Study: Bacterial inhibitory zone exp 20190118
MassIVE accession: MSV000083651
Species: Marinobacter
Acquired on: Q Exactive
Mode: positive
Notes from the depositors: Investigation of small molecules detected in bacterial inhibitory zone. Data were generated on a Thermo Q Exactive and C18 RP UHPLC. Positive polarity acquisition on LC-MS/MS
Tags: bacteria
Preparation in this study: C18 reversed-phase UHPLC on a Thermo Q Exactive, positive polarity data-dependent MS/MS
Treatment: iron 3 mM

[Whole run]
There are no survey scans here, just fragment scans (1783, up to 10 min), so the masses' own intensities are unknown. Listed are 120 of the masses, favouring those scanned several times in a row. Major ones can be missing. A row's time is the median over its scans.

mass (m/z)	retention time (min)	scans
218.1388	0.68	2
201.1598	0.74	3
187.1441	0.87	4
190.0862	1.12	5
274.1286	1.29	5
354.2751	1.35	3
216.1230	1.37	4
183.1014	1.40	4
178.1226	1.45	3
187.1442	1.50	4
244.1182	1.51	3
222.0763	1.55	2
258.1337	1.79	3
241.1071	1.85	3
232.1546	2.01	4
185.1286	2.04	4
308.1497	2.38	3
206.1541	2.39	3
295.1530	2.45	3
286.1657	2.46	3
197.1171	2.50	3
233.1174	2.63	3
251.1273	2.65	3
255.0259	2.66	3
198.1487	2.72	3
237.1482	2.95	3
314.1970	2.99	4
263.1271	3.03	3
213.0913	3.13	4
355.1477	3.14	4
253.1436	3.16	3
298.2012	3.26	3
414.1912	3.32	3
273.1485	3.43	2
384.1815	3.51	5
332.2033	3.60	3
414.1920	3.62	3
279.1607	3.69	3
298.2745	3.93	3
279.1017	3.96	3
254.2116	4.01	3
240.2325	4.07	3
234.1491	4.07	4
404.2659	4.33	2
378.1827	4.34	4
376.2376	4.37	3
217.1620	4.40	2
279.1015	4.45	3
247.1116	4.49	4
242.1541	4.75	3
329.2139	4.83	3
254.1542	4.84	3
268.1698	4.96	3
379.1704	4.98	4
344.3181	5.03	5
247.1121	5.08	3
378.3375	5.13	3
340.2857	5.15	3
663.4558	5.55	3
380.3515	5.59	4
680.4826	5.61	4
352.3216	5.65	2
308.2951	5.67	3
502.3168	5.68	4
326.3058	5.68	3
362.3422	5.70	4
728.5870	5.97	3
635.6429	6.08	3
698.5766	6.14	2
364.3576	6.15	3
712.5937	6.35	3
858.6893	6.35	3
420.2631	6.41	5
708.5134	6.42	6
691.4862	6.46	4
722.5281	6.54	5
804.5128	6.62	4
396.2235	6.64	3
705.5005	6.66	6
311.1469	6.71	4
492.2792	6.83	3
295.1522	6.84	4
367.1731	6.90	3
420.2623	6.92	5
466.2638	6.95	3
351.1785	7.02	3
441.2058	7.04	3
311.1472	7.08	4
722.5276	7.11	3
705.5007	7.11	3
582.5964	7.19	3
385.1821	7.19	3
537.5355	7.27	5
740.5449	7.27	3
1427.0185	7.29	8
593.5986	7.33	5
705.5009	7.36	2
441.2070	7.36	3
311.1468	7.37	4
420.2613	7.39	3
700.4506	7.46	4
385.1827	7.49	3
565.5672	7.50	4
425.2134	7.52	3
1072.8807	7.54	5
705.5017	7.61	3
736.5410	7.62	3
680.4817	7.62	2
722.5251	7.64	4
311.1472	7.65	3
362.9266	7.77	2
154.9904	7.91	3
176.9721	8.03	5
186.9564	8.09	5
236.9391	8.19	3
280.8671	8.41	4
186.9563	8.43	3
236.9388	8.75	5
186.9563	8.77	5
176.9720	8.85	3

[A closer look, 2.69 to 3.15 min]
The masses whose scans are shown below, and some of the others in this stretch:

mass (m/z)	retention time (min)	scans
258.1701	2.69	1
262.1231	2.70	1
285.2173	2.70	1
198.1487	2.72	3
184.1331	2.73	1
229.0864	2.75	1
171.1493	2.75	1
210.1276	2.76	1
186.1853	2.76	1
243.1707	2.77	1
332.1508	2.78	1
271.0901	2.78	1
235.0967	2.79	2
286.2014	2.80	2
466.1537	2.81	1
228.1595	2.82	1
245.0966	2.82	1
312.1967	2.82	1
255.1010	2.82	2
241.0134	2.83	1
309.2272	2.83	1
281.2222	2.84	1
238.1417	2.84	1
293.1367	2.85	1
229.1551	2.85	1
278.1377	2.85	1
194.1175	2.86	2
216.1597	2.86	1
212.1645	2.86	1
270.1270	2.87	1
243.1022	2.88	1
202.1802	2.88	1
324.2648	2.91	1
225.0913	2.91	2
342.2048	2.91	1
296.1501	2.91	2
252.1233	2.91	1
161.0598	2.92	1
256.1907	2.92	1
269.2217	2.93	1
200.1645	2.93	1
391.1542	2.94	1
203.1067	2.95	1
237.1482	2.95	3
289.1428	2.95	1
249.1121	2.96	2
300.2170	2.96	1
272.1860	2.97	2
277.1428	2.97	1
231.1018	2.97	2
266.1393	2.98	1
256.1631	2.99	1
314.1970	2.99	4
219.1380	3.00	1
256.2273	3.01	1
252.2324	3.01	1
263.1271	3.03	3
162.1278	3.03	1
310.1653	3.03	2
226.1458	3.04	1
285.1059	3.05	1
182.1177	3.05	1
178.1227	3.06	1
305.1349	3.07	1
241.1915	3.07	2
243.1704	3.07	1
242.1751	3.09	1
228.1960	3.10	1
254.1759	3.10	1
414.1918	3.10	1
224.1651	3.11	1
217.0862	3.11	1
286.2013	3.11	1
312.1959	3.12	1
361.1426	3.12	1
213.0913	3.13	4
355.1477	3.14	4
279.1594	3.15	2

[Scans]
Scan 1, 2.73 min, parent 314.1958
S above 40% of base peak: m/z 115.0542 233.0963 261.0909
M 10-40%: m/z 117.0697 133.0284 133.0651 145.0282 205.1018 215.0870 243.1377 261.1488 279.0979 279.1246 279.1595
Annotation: Losses from the precursor: H2O + NH3 to 279.1595. Assigned ions: 261.1488 C16H21O3+, 115.0542 C9H7+. C16H28NO5+; most likely C16H24O5 as [M+NH4]+. No structure assigned.

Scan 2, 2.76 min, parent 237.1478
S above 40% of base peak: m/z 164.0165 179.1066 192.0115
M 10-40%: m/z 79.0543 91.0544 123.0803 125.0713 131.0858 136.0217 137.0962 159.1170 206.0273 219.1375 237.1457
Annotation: Losses from the precursor: H2O to 219.1375. Ion formula probably C14H21O3+.

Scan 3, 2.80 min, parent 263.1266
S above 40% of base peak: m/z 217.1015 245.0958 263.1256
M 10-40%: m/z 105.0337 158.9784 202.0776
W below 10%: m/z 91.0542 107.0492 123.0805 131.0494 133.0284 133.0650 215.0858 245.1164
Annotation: Ion formula probably C15H19O4+. This scan alone may not settle the call. Much of the strong signal is not assigned to this ion.

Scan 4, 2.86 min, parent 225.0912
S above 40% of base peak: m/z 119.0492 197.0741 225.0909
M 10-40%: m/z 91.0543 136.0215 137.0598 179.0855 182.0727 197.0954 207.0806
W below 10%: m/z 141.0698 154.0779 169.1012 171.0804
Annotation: Losses from the precursor: H2O to 207.0806, CO to 197.0954, CH2O2 to 179.0855. The ion is C15H13O2+.

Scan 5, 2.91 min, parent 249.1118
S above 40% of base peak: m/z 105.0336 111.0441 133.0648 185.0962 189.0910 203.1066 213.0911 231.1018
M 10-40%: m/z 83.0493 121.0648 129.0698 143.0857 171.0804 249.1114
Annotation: Assigned ions: 231.1018 C14H15O3+, 213.0911 C14H13O2+, 203.1066 C13H15O2+, 185.0962 C13H13O+, 133.0648 C9H9O+, 105.0336 C7H5O+. C14H17O4+; most likely C14H16O4 as [M+H]+. No structure assigned.

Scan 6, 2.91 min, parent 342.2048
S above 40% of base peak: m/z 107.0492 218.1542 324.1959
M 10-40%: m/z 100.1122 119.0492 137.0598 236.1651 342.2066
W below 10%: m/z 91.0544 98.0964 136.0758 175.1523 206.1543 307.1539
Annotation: Losses from the precursor: H2O to 324.1959. Formula candidates: C21H28NO3+ 0.90. If right, neutral C21H27NO3, [M+H]+. Assuming C21H28NO3+: peaks explained: 324.1959 C21H26NO2+, 218.1542 C14H20NO+, 107.0492 C7H7O+. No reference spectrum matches.

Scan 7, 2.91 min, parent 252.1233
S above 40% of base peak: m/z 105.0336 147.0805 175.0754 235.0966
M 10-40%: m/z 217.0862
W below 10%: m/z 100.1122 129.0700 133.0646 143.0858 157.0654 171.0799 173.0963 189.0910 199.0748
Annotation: C13H18NO4+; most likely C13H14O4 as [M+NH4]+. No structure assigned. Class: Organooxygen compounds.

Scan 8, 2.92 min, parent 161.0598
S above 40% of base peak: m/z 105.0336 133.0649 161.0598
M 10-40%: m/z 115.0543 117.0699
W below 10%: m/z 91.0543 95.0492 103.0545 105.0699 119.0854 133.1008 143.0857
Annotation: The ion is C10H9O2+.

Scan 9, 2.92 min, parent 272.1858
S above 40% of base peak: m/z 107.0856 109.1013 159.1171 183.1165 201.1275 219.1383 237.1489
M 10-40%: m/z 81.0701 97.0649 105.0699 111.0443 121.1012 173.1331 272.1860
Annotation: Assigned ions: 237.1489 C14H21O3+, 219.1383 C14H19O2+, 201.1275 C14H17O+, 183.1165 C14H15+, 159.1171 C12H15+, 109.1013 C8H13+. C14H26NO4+; most likely C14H22O4 as [M+NH4]+. No structure assigned.

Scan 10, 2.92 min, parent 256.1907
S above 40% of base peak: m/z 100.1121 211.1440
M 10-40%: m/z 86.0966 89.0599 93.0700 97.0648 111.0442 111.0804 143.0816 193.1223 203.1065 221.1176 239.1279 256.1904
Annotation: Ion formula probably C14H26NO3+.

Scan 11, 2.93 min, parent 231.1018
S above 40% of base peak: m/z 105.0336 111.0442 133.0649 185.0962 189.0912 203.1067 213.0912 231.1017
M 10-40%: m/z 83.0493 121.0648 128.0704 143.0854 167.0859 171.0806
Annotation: Appears at about the same time as scan 5, and together they fit one molecule, C14H16O4, as [M+H]+ there and [M+H-H2O]+ here. The ion is then C14H15O3+.

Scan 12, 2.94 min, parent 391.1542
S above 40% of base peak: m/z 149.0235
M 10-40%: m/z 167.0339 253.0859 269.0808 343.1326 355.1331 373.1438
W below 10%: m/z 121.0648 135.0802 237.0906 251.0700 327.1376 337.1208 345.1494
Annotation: C24H23O5+; most likely C24H22O5 as [M+H]+. No structure assigned.

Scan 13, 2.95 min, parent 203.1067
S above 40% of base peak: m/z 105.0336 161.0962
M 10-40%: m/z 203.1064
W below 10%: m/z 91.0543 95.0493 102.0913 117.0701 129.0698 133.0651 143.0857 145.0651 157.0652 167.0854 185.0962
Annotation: The ion is C13H15O2+.

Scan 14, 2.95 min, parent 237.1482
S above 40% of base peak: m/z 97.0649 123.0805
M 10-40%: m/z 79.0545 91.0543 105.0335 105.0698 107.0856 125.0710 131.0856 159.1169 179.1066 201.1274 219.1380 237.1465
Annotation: Appears at about the same time as scan 9, and the two masses fit one molecule, C14H22O4, as [M+NH4]+ there and [M+H-H2O]+ here. That would make the ion C14H21O3+.

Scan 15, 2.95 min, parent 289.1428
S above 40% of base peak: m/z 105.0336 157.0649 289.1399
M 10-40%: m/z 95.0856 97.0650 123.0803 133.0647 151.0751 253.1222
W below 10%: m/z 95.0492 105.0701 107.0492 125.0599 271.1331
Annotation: C17H21O4+; most likely C17H20O4 as [M+H]+. No structure assigned.

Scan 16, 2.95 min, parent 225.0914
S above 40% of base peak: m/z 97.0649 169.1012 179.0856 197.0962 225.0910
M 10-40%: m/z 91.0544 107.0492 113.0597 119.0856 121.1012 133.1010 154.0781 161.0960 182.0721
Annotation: Losses from the precursor: CO to 197.0962, CH2O2 to 179.0856. The ion is C15H13O2+.

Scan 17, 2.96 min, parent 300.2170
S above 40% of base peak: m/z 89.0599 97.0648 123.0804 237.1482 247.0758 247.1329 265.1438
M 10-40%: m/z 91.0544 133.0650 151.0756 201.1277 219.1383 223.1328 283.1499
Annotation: Ion formula probably C16H30NO4+.

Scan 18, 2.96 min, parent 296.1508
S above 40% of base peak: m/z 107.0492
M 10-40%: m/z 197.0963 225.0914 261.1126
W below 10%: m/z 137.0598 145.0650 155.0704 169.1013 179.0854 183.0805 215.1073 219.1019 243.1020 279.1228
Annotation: Losses from the precursor: H2O + NH3 to 261.1126. Ion formula probably C15H22NO5+.

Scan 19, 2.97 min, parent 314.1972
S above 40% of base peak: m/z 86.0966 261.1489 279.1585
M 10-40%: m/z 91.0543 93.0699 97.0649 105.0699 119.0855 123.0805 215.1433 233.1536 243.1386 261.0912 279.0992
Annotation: Losses from the precursor: H2O + NH3 to 279.1585. Ion formula probably C16H28NO5+.

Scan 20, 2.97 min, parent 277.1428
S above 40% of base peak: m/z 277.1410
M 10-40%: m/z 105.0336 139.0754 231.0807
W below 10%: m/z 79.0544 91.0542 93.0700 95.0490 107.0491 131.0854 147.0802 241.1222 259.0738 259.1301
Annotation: Appears at about the same time as scan 9, and together they fit one molecule, C14H22O4, as [M+NH4]+ there and [M+Na]+ here. From this scan alone: Possibly a dimer of the ion at 139.0754. Losses from the precursor: 2 H2O to 241.1222, C6H10O4 to 131.0854. Low-mass fragments fit 131.0854 C10H11+, 93.0700 C7H9+, 91.0542 C7H7+, 79.0544 C6H7+. Often a marker: 91.0542 (benzyl or tropylium); isomers are possible. Formula: undetermined. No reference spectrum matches.

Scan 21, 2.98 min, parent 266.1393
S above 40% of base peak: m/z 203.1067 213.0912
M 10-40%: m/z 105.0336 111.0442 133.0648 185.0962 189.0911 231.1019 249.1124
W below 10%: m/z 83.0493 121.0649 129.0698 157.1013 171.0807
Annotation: Elutes with scan 5, and together they fit one molecule, C14H16O4, as [M+H]+ there and [M+NH4]+ here. The ion is then C14H20NO4+.

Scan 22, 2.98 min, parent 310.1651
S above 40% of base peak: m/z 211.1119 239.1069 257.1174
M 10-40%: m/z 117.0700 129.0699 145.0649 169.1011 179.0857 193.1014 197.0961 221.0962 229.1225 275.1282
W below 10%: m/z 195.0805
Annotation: C16H24NO5+; most likely C16H20O5 as [M+NH4]+. No structure assigned.

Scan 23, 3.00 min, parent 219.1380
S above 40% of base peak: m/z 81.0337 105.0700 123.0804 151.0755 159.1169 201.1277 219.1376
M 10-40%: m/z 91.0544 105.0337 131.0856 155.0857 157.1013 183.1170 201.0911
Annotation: Comes out with scan 9, and the two masses fit one molecule, C14H22O4, as [M+NH4]+ there and [M+H-2H2O]+ here. The ion is then C14H19O2+.

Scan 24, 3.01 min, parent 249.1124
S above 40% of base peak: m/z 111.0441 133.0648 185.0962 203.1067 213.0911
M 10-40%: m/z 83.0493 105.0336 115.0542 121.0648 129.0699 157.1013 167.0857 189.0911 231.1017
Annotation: Fragment formulas: 213.0911 C14H13O2+, 203.1067 C13H15O2+, 185.0962 C13H13O+, 133.0648 C9H9O+. The ion is C14H17O4+.

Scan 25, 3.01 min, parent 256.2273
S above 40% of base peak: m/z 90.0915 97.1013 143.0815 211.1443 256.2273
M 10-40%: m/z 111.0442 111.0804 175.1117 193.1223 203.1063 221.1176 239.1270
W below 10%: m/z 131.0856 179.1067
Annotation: Ion formula probably C15H30NO2+.

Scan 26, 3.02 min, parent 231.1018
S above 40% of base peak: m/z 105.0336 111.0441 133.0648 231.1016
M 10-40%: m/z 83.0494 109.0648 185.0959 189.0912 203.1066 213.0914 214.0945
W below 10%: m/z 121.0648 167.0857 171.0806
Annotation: Elutes with scan 5, and together they fit one molecule, C14H16O4, as [M+H]+ there and [M+H-H2O]+ here. That would make the ion C14H15O3+.

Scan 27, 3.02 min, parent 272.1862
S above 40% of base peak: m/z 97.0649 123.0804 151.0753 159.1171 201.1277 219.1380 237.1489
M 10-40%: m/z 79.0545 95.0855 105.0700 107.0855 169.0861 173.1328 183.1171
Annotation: Assigned ions: 237.1489 C14H21O3+, 219.1380 C14H19O2+, 201.1277 C14H17O+, 183.1171 C14H15+, 159.1171 C12H15+, 97.0649 C6H9O+. Ion formula probably C14H26NO4+.

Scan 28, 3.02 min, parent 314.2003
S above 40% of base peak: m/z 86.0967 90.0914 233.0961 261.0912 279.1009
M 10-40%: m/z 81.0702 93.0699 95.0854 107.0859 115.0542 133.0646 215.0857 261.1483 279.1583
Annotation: Low-mass fragments fit 107.0859 C8H11+, 95.0854 C7H11+, 90.0914 C4H12NO+, 86.0967 C5H12N+, 81.0702 C6H9+. Often a marker: 86.0967 (leucine or isoleucine immonium); isomers are possible. Formula: undetermined. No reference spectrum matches.

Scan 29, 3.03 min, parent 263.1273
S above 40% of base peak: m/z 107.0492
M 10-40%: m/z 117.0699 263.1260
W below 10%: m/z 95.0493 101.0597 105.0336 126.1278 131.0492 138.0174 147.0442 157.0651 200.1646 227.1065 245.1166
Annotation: Assigned product ions: 117.0699 C9H9+, 107.0492 C7H7O+. Ion formula probably C15H19O4+.

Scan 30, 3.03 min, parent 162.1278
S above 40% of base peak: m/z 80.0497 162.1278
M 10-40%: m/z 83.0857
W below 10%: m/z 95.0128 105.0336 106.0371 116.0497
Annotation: The ion is C11H16N+. Class: Pyridines and derivatives.
Ranked candidates for C11H16N [M]+: 1-cyclohexylpyridin-1-ium, c1cc[n+](C2CCCCC2)cc1 8%; 1-hex-2-enylpyridin-1-ium, CCCC=CC[n+]1ccccc1 6%; something else 86%

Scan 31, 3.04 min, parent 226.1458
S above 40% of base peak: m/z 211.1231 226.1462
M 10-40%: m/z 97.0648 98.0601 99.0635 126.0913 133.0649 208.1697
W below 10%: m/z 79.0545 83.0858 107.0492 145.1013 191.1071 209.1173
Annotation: Low-mass fragments fit 83.0858 C6H11+, 79.0545 C6H7+. Formula: undetermined. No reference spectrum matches.

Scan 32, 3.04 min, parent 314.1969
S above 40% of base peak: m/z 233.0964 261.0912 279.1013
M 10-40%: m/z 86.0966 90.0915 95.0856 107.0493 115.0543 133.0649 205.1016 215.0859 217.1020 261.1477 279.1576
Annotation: Ion formula probably C16H28NO5+. Much of the strong signal is not assigned to this ion.

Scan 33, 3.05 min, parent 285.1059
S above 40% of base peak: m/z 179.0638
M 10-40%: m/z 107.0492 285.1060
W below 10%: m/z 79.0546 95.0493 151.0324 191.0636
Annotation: Fragment formulas: 179.0638 C9H11N2S+, 107.0492 C7H7O+. C16H17N2OS+; most likely C16H16N2OS as [M+H]+. No structure assigned.

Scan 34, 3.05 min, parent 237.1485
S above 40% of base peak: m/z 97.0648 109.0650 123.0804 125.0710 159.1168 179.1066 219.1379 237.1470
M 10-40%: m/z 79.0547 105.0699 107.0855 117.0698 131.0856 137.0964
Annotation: Comes out with scan 9, and the two masses fit one molecule, C14H22O4, as [M+NH4]+ there and [M+H-H2O]+ here. That would make the ion C14H21O3+.

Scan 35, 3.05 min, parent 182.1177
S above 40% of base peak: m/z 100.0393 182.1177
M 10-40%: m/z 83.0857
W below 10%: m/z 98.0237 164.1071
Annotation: The ion is C10H16NO2+.

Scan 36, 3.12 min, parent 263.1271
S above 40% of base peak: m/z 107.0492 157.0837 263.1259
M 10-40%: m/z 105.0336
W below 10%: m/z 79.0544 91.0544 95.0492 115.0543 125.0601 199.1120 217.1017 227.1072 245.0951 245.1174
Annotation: Ion formula probably C13H20NaO4+.

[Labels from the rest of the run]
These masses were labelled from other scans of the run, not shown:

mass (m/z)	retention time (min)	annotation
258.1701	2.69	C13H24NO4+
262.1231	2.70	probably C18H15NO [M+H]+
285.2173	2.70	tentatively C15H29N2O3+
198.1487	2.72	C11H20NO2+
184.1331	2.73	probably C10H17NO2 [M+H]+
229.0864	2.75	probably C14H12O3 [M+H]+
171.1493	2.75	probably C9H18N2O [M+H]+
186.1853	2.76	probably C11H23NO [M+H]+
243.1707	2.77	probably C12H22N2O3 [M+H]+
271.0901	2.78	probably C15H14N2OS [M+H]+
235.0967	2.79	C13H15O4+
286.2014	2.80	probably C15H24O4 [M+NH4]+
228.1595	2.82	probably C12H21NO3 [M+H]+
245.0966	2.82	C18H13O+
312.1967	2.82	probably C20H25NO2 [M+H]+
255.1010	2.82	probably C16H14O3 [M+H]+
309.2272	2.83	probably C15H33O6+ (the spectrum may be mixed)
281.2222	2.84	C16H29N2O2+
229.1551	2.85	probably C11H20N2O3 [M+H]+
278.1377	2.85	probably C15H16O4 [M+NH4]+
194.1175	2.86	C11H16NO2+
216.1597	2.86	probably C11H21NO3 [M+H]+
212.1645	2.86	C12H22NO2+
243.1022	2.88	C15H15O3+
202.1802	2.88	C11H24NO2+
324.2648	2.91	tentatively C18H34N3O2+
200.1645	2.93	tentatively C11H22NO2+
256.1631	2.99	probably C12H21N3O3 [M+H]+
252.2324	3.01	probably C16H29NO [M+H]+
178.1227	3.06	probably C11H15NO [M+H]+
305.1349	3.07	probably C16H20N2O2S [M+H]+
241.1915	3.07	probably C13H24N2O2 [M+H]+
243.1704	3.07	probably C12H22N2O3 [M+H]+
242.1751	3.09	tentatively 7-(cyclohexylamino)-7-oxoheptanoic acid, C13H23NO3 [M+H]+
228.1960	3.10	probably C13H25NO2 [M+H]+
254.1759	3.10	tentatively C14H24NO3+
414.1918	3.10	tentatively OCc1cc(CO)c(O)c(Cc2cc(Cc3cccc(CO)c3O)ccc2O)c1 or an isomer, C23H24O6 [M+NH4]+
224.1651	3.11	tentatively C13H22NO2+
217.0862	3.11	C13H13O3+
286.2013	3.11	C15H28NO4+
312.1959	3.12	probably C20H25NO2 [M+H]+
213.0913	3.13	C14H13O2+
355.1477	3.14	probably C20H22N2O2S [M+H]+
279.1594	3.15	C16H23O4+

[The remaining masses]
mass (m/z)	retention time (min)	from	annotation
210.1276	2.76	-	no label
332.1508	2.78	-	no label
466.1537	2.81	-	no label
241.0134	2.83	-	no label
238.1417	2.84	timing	probably [M+Na]+ of the molecule that gives 216.1597 (C11H21NO3)
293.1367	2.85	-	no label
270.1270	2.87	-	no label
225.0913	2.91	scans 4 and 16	C15H13O2+
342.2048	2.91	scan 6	no label
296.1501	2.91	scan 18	tentatively C15H22NO5+
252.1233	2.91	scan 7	probably C13H14O4 [M+NH4]+
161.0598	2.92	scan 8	C10H9O2+
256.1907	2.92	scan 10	tentatively C14H26NO3+
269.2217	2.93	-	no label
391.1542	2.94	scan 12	probably C24H22O5 [M+H]+
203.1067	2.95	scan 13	C13H15O2+
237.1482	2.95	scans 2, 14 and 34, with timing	probably [M+H-H2O]+ of the molecule that gives 272.1860 (C14H22O4)
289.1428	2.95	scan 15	probably C17H20O4 [M+H]+
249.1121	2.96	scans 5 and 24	probably C14H16O4 [M+H]+
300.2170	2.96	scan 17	tentatively C16H30NO4+
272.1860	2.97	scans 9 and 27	probably C14H22O4 [M+NH4]+
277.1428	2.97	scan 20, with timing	probably [M+Na]+ of the molecule that gives 272.1860 (C14H22O4)
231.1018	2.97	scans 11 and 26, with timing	probably [M+H-H2O]+ of the molecule that gives 249.1121 (C14H16O4)
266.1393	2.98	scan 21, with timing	probably [M+NH4]+ of the molecule that gives 249.1121 (C14H16O4)
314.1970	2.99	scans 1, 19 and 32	probably C16H24O5 [M+NH4]+
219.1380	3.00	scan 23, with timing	probably [M+H-2H2O]+ of the molecule that gives 272.1860 (C14H22O4)
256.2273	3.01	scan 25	tentatively C15H30NO2+
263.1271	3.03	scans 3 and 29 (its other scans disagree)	tentatively C15H19O4+ (the spectrum may be mixed)
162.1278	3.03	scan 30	C11H16N+
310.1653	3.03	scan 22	probably C16H20O5 [M+NH4]+
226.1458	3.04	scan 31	no label
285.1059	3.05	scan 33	probably C16H16N2OS [M+H]+
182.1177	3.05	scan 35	C10H16NO2+
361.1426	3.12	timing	probably [M+H-2H2O]+ of the molecule that gives 414.1918 (C23H24O6)

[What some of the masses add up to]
- At 2.86 min, 2 masses probably come from one molecule, C11H21NO3: 216.1597 [M+H]+ and 238.1417 [M+Na]+.
- At 2.96 min, 3 masses probably come from one molecule, C14H16O4: 249.1121 [M+H]+, 266.1393 [M+NH4]+ and 231.1018 [M+H-H2O]+.
- At 2.97 min, 4 masses probably come from one molecule, C14H22O4: 272.1860 [M+NH4]+, 277.1428 [M+Na]+, 237.1482 [M+H-H2O]+ and 219.1380 [M+H-2H2O]+.
- At 3.10 min, 2 masses probably come from one molecule, tentatively OCc1cc(CO)c(O)c(Cc2cc(Cc3cccc(CO)c3O)ccc2O)c1 or an isomer (C23H24O6): 414.1918 [M+NH4]+ and 361.1426 [M+H-2H2O]+.